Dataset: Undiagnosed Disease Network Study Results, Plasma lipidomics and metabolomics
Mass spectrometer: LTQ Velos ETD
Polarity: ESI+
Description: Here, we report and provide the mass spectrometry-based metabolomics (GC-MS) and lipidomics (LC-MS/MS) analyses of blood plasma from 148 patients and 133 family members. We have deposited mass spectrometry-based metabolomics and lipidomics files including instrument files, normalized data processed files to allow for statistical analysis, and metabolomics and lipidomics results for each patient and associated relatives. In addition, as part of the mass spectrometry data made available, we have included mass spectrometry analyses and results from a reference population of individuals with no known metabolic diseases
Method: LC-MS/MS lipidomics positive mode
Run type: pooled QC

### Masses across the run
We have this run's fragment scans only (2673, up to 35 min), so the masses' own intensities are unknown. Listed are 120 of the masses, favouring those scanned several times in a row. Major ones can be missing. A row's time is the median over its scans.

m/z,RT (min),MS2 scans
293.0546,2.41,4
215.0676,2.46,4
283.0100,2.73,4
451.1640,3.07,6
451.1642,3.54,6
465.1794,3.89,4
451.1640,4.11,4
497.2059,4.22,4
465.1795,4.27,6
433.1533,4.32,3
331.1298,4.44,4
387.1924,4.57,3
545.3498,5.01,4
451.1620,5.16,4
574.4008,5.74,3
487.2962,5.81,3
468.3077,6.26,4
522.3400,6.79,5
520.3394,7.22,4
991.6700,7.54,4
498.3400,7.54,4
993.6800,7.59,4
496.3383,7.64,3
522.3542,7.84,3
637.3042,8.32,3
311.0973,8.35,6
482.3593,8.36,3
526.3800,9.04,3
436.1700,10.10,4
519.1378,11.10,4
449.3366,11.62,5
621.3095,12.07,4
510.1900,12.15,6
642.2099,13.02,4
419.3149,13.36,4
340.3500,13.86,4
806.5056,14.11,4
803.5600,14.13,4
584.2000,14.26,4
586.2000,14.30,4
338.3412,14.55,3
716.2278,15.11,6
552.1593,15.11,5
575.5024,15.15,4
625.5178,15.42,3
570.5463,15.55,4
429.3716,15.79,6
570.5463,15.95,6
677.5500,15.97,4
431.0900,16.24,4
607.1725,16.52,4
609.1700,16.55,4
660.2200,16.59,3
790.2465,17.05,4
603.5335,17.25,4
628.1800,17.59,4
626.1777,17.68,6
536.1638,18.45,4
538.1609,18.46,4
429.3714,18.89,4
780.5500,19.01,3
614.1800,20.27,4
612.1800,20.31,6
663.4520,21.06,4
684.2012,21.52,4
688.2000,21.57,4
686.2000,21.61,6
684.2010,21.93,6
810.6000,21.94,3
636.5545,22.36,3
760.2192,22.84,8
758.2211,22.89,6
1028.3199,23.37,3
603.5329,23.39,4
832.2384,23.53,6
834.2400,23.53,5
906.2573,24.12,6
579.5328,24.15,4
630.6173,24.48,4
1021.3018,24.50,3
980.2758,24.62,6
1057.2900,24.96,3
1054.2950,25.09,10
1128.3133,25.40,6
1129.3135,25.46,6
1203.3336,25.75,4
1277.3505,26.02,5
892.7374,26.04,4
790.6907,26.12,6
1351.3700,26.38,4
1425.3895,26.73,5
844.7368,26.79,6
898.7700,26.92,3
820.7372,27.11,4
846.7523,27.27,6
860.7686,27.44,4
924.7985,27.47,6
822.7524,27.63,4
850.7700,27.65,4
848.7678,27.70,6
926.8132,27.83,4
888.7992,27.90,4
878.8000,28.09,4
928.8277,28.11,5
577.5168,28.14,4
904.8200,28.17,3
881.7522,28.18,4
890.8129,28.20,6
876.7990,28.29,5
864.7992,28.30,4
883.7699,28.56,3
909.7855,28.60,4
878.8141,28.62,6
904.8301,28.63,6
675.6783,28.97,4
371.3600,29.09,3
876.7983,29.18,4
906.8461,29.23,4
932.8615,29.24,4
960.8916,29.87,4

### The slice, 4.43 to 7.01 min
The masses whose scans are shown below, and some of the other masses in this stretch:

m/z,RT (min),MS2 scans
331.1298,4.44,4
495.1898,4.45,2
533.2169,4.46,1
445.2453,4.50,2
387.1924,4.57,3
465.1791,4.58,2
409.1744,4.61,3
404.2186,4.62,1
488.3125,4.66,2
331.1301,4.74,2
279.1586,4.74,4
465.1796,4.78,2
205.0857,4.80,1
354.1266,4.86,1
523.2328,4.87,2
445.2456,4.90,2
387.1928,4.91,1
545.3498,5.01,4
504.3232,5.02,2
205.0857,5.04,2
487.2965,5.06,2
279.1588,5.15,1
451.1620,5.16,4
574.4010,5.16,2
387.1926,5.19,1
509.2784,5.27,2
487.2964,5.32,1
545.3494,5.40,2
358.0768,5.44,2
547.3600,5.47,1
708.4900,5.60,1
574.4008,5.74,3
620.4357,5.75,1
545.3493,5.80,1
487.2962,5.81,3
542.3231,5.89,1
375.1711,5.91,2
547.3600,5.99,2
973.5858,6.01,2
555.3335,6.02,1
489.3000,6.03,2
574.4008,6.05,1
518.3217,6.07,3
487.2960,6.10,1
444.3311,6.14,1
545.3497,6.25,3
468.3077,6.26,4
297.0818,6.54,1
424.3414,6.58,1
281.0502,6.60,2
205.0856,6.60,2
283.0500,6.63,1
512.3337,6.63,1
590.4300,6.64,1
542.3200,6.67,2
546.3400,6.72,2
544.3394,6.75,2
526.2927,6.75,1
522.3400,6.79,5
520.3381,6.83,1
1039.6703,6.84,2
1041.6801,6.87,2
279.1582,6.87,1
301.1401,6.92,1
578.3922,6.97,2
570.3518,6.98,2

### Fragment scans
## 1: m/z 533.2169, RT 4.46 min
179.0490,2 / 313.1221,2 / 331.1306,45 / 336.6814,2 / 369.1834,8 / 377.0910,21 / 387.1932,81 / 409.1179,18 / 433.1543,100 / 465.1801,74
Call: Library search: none. Tentative formulas, best first: C32H29N4O4+ 0.11.

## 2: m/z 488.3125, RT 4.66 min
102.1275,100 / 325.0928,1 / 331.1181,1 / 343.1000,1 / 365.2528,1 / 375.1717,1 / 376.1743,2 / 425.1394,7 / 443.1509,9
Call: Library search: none. Tentative formulas, best first: C25H47NO6P+ 0.18. Low-mass fragments fit 102.1275 C6H16N+.

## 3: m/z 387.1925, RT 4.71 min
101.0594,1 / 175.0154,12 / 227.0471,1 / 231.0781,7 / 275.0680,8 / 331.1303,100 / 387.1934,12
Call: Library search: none. Tentative formulas, best first: C19H32O6P+ 0.46. Mass differences fit C4H8 to 331.1303.

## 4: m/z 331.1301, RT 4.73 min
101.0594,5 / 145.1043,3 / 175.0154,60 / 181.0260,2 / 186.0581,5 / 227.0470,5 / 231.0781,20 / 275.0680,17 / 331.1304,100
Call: Best ion formula, uncertain: C15H24O6P+.
Candidates for C15H23O6P [M+H]+, with the chance of each: CCCCOP(=O)(OCC1(CO)COC1)Oc1ccccc1 (in silico) (0.15) | other (0.85)
Annotated peaks: 101.0594 C5H9O2+ | 175.0154 C6H8O4P+ | 227.0470 C10H12O4P+ | 231.0781 C10H16O4P+ | 275.0680 C11H16O6P+ loss of C4H8 | 331.1304 C15H24O6P+ (precursor)

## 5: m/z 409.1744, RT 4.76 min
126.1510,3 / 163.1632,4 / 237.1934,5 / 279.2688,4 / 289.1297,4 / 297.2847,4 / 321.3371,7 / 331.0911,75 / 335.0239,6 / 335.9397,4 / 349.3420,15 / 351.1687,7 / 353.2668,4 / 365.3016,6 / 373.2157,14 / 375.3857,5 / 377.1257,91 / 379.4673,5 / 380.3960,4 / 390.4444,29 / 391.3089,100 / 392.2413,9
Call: Best ion formula, uncertain: C23H25N2O5+. A better scan would help confirm this.

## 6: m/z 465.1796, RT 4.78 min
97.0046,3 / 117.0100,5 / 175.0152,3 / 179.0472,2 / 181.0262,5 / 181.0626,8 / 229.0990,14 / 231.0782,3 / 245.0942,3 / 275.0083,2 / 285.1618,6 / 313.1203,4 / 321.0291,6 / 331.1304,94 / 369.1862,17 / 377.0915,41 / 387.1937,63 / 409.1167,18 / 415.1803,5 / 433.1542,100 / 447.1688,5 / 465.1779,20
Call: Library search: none. Tentative formulas, best first: C20H35O8P2+ 0.63. Top candidate: [M+H]+ of C20H34O8P2. Under C20H35O8P2+: fragments: 447.1688 C20H33O7P2+, 433.1542 C19H31O7P2+, 409.1167 C16H27O8P2+, 377.0915 C15H23O7P2+, 321.0291 C11H15O7P2+, 313.1203 C15H22O5P+, 285.1618 C15H26O3P+, 229.0990 C11H18O3P+, 181.0626 C6H14O4P+, 181.0262 C5H10O5P+. Mass differences fit CH4O to 433.1542, C4H8 to 409.1167.

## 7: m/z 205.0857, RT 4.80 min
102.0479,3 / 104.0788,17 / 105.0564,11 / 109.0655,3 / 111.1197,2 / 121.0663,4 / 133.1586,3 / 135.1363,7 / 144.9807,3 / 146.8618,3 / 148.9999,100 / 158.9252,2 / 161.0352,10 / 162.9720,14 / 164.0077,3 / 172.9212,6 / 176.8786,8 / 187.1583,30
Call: Best ion formula, uncertain: C12H13O3+. A better scan would help confirm this. Some main peaks are unassigned, so the spectrum may be mixed.

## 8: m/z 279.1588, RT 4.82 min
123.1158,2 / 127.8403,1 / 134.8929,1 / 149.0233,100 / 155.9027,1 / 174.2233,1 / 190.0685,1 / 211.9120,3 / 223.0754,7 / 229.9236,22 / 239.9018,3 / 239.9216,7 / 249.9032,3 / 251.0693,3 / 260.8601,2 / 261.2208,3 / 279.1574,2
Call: Tentatively Dibutyl phthalate, CCCCOC(=O)c1ccccc1C(=O)OCCCC or a related isomer (C16H22O4, [M+H]+).
Annotated peaks: 149.0233 C8H5O3+ | 279.1574 C16H23O4+ (precursor)

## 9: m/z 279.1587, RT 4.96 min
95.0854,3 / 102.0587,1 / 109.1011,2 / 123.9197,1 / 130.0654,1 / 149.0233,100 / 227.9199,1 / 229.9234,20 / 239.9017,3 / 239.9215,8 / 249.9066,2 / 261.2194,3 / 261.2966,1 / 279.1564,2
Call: Likely formula C16H22O4 ([M+H]+, ion C16H23O4+). Class: Benzene and substituted derivatives.
Annotated peaks: 149.0233 C8H5O3+ | 279.1564 C16H23O4+ (precursor)

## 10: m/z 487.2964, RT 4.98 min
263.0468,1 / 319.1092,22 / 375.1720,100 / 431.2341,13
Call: [M+H]+ of C29H43O4P; best candidate, uncertain: CC(C)(C)c1cc2c(c(C(C)(C)C)c1)OP(=O)(O)Oc1c(cc(C(C)(C)C)cc1C(C)(C)C)C2. Class: Organic phosphoric acids and derivatives.
Candidates for C29H43O4P [M+H]+, with the chance of each: CC(C)(C)c1cc2c(c(C(C)(C)C)c1)OP(=O)(O)Oc1c(cc(C(C)(C)C)cc1C(C)(C)C)C2 (0.54) | CC(C)(C)c1ccc2c(C(C)(C)C)c1Cc1c(C(C)(C)C)ccc(c1C(C)(C)C)OP(=O)(O)O2 (0.04) | COP1(=O)Oc2c(cc(C(C)(C)C)cc2C(C)(C)C)-c2cc(C(C)(C)C)cc(C(C)(C)C)c2O1 (0.04) | CC(C)(C)c1cc2c(c(C(C)(C)C)c1)Cc1c(cc(C(C)(C)C)cc1C(C)(C)C)OP(=O)(O)O2 (0.04) | other (0.34)
Annotated peaks: 319.1092 C17H20O4P+ | 375.1720 C21H28O4P+ | 431.2341 C25H36O4P+ loss of C4H8

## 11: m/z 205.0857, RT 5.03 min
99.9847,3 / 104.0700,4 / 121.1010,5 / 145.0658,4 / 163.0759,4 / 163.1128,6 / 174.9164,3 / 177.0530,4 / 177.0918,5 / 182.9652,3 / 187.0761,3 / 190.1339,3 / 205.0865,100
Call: Best ion formula, uncertain: C12H13O3+.

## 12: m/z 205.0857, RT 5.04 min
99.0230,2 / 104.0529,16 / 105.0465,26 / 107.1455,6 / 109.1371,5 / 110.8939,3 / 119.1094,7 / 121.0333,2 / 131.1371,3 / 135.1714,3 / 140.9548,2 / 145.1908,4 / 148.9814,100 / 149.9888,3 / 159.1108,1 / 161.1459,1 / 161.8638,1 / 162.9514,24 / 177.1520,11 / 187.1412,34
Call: Best ion formula, uncertain: C12H13O3+. A better scan would help confirm this. Some main peaks are unassigned, so the spectrum may be mixed.

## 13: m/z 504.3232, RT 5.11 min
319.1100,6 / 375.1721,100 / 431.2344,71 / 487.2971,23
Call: Best ion formula, uncertain: C29H47NO4P+.
Candidates for C29H43O4P [M+NH4]+, with the chance of each: CC(C)(C)c1cc2c(c(C(C)(C)C)c1)OP(=O)(O)Oc1c(cc(C(C)(C)C)cc1C(C)(C)C)C2 (0.47) | other (0.53)
Annotated peaks: 319.1100 C17H20O4P+ | 375.1721 C21H28O4P+ | 431.2344 C25H36O4P+ loss of C4H11N | 487.2971 C29H44O4P+ loss of NH3

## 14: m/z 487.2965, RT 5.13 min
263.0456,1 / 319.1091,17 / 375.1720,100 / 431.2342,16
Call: [M+H]+ of C29H43O4P; best candidate, uncertain: CC(C)(C)c1cc2c(c(C(C)(C)C)c1)OP(=O)(O)Oc1c(cc(C(C)(C)C)cc1C(C)(C)C)C2. Class: Organic phosphoric acids and derivatives.
Candidates for C29H43O4P [M+H]+, with the chance of each: CC(C)(C)c1cc2c(c(C(C)(C)C)c1)OP(=O)(O)Oc1c(cc(C(C)(C)C)cc1C(C)(C)C)C2 (0.54) | CC(C)(C)c1ccc2c(C(C)(C)C)c1Cc1c(C(C)(C)C)ccc(c1C(C)(C)C)OP(=O)(O)O2 (0.04) | COP1(=O)Oc2c(cc(C(C)(C)C)cc2C(C)(C)C)-c2cc(C(C)(C)C)cc(C(C)(C)C)c2O1 (0.04) | CC(C)(C)c1cc2c(c(C(C)(C)C)c1)Cc1c(cc(C(C)(C)C)cc1C(C)(C)C)OP(=O)(O)O2 (0.04) | other (0.34)
Annotated peaks: 319.1091 C17H20O4P+ | 375.1720 C21H28O4P+ | 431.2342 C25H36O4P+ loss of C4H8

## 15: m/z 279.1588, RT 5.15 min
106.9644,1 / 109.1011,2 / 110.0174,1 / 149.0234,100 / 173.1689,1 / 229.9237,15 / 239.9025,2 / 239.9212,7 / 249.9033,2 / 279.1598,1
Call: Likely formula C16H22O4 ([M+H]+, ion C16H23O4+). Class: Benzene and substituted derivatives.
Annotated peaks: 149.0234 C8H5O3+ | 279.1598 C16H23O4+ (precursor)

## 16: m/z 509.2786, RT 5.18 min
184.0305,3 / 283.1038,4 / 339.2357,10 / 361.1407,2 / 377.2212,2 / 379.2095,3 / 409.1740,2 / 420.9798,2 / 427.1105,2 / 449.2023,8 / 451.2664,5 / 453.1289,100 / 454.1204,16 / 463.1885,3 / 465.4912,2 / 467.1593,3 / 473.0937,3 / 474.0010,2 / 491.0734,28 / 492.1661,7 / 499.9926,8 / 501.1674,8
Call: Best ion formula, uncertain: C29H43NaO4P+. This ion alone may not settle the call. Some main peaks are unassigned, so the spectrum may be mixed.

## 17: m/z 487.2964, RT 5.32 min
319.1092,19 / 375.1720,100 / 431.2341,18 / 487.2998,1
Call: [M+H]+ of C29H43O4P; best candidate, uncertain: CC(C)(C)c1cc2c(c(C(C)(C)C)c1)OP(=O)(O)Oc1c(cc(C(C)(C)C)cc1C(C)(C)C)C2. Class: Organic phosphoric acids and derivatives.
Candidates for C29H43O4P [M+H]+, with the chance of each: CC(C)(C)c1cc2c(c(C(C)(C)C)c1)OP(=O)(O)Oc1c(cc(C(C)(C)C)cc1C(C)(C)C)C2 (0.53) | CC(C)(C)c1ccc2c(C(C)(C)C)c1Cc1c(C(C)(C)C)ccc(c1C(C)(C)C)OP(=O)(O)O2 (0.04) | COP1(=O)Oc2c(cc(C(C)(C)C)cc2C(C)(C)C)-c2cc(C(C)(C)C)cc(C(C)(C)C)c2O1 (0.04) | CC(C)(C)c1cc2c(c(C(C)(C)C)c1)Cc1c(cc(C(C)(C)C)cc1C(C)(C)C)OP(=O)(O)O2 (0.04) | other (0.35)
Annotated peaks: 319.1092 C17H20O4P+ | 375.1720 C21H28O4P+ | 431.2341 C25H36O4P+ loss of C4H8 | 487.2998 C29H44O4P+ (precursor)

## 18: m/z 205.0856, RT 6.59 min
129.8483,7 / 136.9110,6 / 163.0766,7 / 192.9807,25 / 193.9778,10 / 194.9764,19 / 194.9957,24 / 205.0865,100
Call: Best ion formula, uncertain: C12H13O3+. A better scan would help confirm this.

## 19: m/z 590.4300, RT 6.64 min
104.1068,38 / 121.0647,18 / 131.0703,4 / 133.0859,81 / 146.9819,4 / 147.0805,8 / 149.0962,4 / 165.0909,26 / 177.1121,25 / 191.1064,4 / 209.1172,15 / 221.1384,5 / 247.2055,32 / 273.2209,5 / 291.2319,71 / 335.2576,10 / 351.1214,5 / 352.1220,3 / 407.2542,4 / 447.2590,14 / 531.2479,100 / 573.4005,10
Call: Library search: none. No formula scored well. Low-mass fragments fit 133.0859 C6H13O3+, 121.0647 C8H9O+, 104.1068 C5H14NO+.

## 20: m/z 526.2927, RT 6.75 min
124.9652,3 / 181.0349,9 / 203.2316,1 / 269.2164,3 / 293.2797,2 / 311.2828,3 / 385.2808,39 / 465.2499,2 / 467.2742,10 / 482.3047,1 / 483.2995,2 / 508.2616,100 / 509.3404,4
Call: Best ion formula, uncertain: C30H36N7O2+. A better scan would help confirm this.

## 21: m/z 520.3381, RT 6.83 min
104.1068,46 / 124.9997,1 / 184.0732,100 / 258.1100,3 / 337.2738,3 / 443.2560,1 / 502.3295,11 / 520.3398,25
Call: lysophosphatidylcholine; LPC 18:2; C26H50NO7P; [M+H]+.
Annotated peaks: 104.1068 C5H14NO+ | 184.0732 C5H15NO4P+ | 502.3295 C26H49NO6P+ loss of H2O | 520.3398 C26H51NO7P+ (precursor)

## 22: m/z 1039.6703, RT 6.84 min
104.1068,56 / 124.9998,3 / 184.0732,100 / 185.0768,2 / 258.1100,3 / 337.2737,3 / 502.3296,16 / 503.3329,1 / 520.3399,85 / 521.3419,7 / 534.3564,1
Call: Appears at about the same time as scan 21, and the two masses fit one molecule, C26H50NO7P, as [M+H]+ there and [2M+H]+ here. That would make the ion C52H101N2O14P2+.
Annotated peaks: 104.1068 C5H14NO+ | 184.0732 C5H15NO4P+

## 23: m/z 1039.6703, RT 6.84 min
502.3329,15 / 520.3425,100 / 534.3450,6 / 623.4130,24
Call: Elutes with scan 21, and the two masses fit one molecule, C26H50NO7P, as [M+H]+ there and [2M+H]+ here. So this ion is probably C52H101N2O14P2+.

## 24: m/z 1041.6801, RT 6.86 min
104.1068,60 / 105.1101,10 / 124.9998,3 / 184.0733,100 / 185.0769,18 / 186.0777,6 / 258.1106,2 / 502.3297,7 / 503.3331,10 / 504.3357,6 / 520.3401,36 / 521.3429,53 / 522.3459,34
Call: Best ion formula, uncertain: C52H101N2O14P2+. The selected precursor is its M+2 isotope peak.

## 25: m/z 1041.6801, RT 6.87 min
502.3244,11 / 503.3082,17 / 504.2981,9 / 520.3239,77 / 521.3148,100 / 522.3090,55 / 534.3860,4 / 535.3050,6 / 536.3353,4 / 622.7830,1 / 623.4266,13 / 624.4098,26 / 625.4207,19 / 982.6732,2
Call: Best ion formula, uncertain: C52H101N2O14P2+. The selected precursor is its M+2 isotope peak.

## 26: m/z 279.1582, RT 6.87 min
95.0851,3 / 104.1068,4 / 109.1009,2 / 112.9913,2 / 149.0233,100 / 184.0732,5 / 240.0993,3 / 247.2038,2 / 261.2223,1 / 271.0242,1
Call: Tentatively Dibutyl phthalate, CCCCOC(=O)c1ccccc1C(=O)OCCCC or a related isomer (C16H22O4, [M+H]+). Class: Benzene and substituted derivatives.
Annotated peaks: 149.0233 C8H5O3+

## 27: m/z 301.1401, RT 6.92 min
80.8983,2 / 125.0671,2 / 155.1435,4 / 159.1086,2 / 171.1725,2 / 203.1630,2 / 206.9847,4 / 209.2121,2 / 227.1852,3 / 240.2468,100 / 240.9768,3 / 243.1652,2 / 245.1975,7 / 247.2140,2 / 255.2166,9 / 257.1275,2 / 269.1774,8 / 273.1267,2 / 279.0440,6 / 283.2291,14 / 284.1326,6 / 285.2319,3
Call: Best ion formula, uncertain: C16H22NaO4+. A better scan would help confirm this. Some main peaks are unassigned, so the spectrum may be mixed.

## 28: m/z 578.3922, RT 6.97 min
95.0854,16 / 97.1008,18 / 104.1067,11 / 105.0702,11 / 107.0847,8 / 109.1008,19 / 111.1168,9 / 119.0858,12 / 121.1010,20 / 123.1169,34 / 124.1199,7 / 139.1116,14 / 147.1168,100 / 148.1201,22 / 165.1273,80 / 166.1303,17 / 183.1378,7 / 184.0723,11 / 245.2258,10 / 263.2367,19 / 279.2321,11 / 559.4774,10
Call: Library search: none. No formula scored well. Low-mass fragments fit 165.1273 C11H17O+, 147.1168 C11H15+, 139.1116 C9H15O+, 123.1169 C9H15+, 121.1010 C9H13+, 119.0858 C9H11+, 111.1168 C8H15+, 109.1008 C8H13+, 105.0702 C8H9+, 104.1067 C5H14NO+, 97.1008 C7H13+, 95.0854 C7H11+.

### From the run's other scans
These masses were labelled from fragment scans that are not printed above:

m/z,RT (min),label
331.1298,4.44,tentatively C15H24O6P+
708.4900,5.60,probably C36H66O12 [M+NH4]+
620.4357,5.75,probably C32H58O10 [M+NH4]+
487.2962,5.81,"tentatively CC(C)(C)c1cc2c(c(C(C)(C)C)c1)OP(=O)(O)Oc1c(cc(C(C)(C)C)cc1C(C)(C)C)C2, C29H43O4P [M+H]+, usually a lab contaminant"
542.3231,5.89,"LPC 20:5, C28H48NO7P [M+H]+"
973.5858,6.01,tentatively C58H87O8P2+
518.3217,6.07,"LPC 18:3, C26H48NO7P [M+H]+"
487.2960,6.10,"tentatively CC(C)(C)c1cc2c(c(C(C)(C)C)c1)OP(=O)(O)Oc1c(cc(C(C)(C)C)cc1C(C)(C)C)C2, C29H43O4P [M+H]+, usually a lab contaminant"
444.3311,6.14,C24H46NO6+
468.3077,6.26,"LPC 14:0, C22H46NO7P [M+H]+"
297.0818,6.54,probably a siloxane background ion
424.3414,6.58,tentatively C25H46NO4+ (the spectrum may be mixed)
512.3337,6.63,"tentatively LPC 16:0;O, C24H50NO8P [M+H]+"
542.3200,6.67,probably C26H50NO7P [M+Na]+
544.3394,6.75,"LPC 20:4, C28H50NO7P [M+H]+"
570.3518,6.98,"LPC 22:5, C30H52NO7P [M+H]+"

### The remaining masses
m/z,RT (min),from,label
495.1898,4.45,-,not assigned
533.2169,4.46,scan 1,not assigned
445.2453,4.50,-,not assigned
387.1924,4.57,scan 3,not assigned
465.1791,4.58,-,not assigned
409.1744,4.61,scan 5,tentatively C23H25N2O5+
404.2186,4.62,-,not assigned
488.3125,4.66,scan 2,not assigned
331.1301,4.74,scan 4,tentatively C15H24O6P+
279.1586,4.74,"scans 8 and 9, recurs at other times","tentatively Dibutyl phthalate or an isomer, C16H22O4 [M+H]+, usually a lab contaminant (perhaps background, or a peak's tail)"
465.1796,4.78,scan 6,not assigned
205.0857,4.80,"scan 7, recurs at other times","tentatively C12H13O3+ (the spectrum may be mixed) (perhaps background, or a peak's tail)"
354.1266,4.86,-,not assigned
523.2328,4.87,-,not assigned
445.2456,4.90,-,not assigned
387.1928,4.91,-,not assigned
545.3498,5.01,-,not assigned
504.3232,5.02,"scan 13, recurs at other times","tentatively C29H47NO4P+ (perhaps background, or a peak's tail)"
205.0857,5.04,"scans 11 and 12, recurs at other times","tentatively C12H13O3+ (perhaps background, or a peak's tail)"
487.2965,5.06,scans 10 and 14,"tentatively CC(C)(C)c1cc2c(c(C(C)(C)C)c1)OP(=O)(O)Oc1c(cc(C(C)(C)C)cc1C(C)(C)C)C2, C29H43O4P [M+H]+, usually a lab contaminant"
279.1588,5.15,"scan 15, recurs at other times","probably C16H22O4 [M+H]+ (perhaps background, or a peak's tail)"
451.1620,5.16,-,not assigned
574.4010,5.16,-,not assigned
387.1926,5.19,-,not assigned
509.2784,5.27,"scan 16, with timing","probably [M+Na]+ of the molecule that gives 487.2964 (C29H43O4P), usually a lab contaminant"
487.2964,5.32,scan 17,"tentatively CC(C)(C)c1cc2c(c(C(C)(C)C)c1)OP(=O)(O)Oc1c(cc(C(C)(C)C)cc1C(C)(C)C)C2, C29H43O4P [M+H]+, usually a lab contaminant"
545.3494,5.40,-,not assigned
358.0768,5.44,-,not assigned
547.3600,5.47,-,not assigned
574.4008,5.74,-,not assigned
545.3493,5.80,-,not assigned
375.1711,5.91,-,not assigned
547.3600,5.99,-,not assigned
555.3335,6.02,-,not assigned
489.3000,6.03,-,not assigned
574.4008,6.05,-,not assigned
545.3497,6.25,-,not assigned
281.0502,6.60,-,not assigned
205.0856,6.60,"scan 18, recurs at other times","tentatively C12H13O3+ (perhaps background, or a peak's tail)"
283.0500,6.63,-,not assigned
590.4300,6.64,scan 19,not assigned
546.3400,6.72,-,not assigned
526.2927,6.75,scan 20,tentatively C30H36N7O2+
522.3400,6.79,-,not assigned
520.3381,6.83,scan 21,"LPC 18:2, C26H50NO7P [M+H]+"
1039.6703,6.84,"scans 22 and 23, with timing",probably [2M+H]+ of the molecule that gives 520.3381 (LPC 18:2)
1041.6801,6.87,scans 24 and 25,perhaps an isotope peak of C52H101N2O14P2+
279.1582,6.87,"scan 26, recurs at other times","tentatively Dibutyl phthalate or an isomer, C16H22O4 [M+H]+, usually a lab contaminant (perhaps background, or a peak's tail)"
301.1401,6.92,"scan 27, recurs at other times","tentatively C16H22NaO4+ (the spectrum may be mixed) (perhaps background, or a peak's tail)"
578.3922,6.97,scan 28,not assigned

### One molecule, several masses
- At 5.32 min, 2 masses probably come from one molecule, tentatively CC(C)(C)c1cc2c(c(C(C)(C)C)c1)OP(=O)(O)Oc1c(cc(C(C)(C)C)cc1C(C)(C)C)C2 (C29H43O4P), usually a lab contaminant: 487.2964 [M+H]+ and 509.2784 [M+Na]+.
- At 6.83 min, 2 masses probably come from one molecule, LPC 18:2 (C26H50NO7P): 520.3381 [M+H]+ and 1039.6703 [2M+H]+.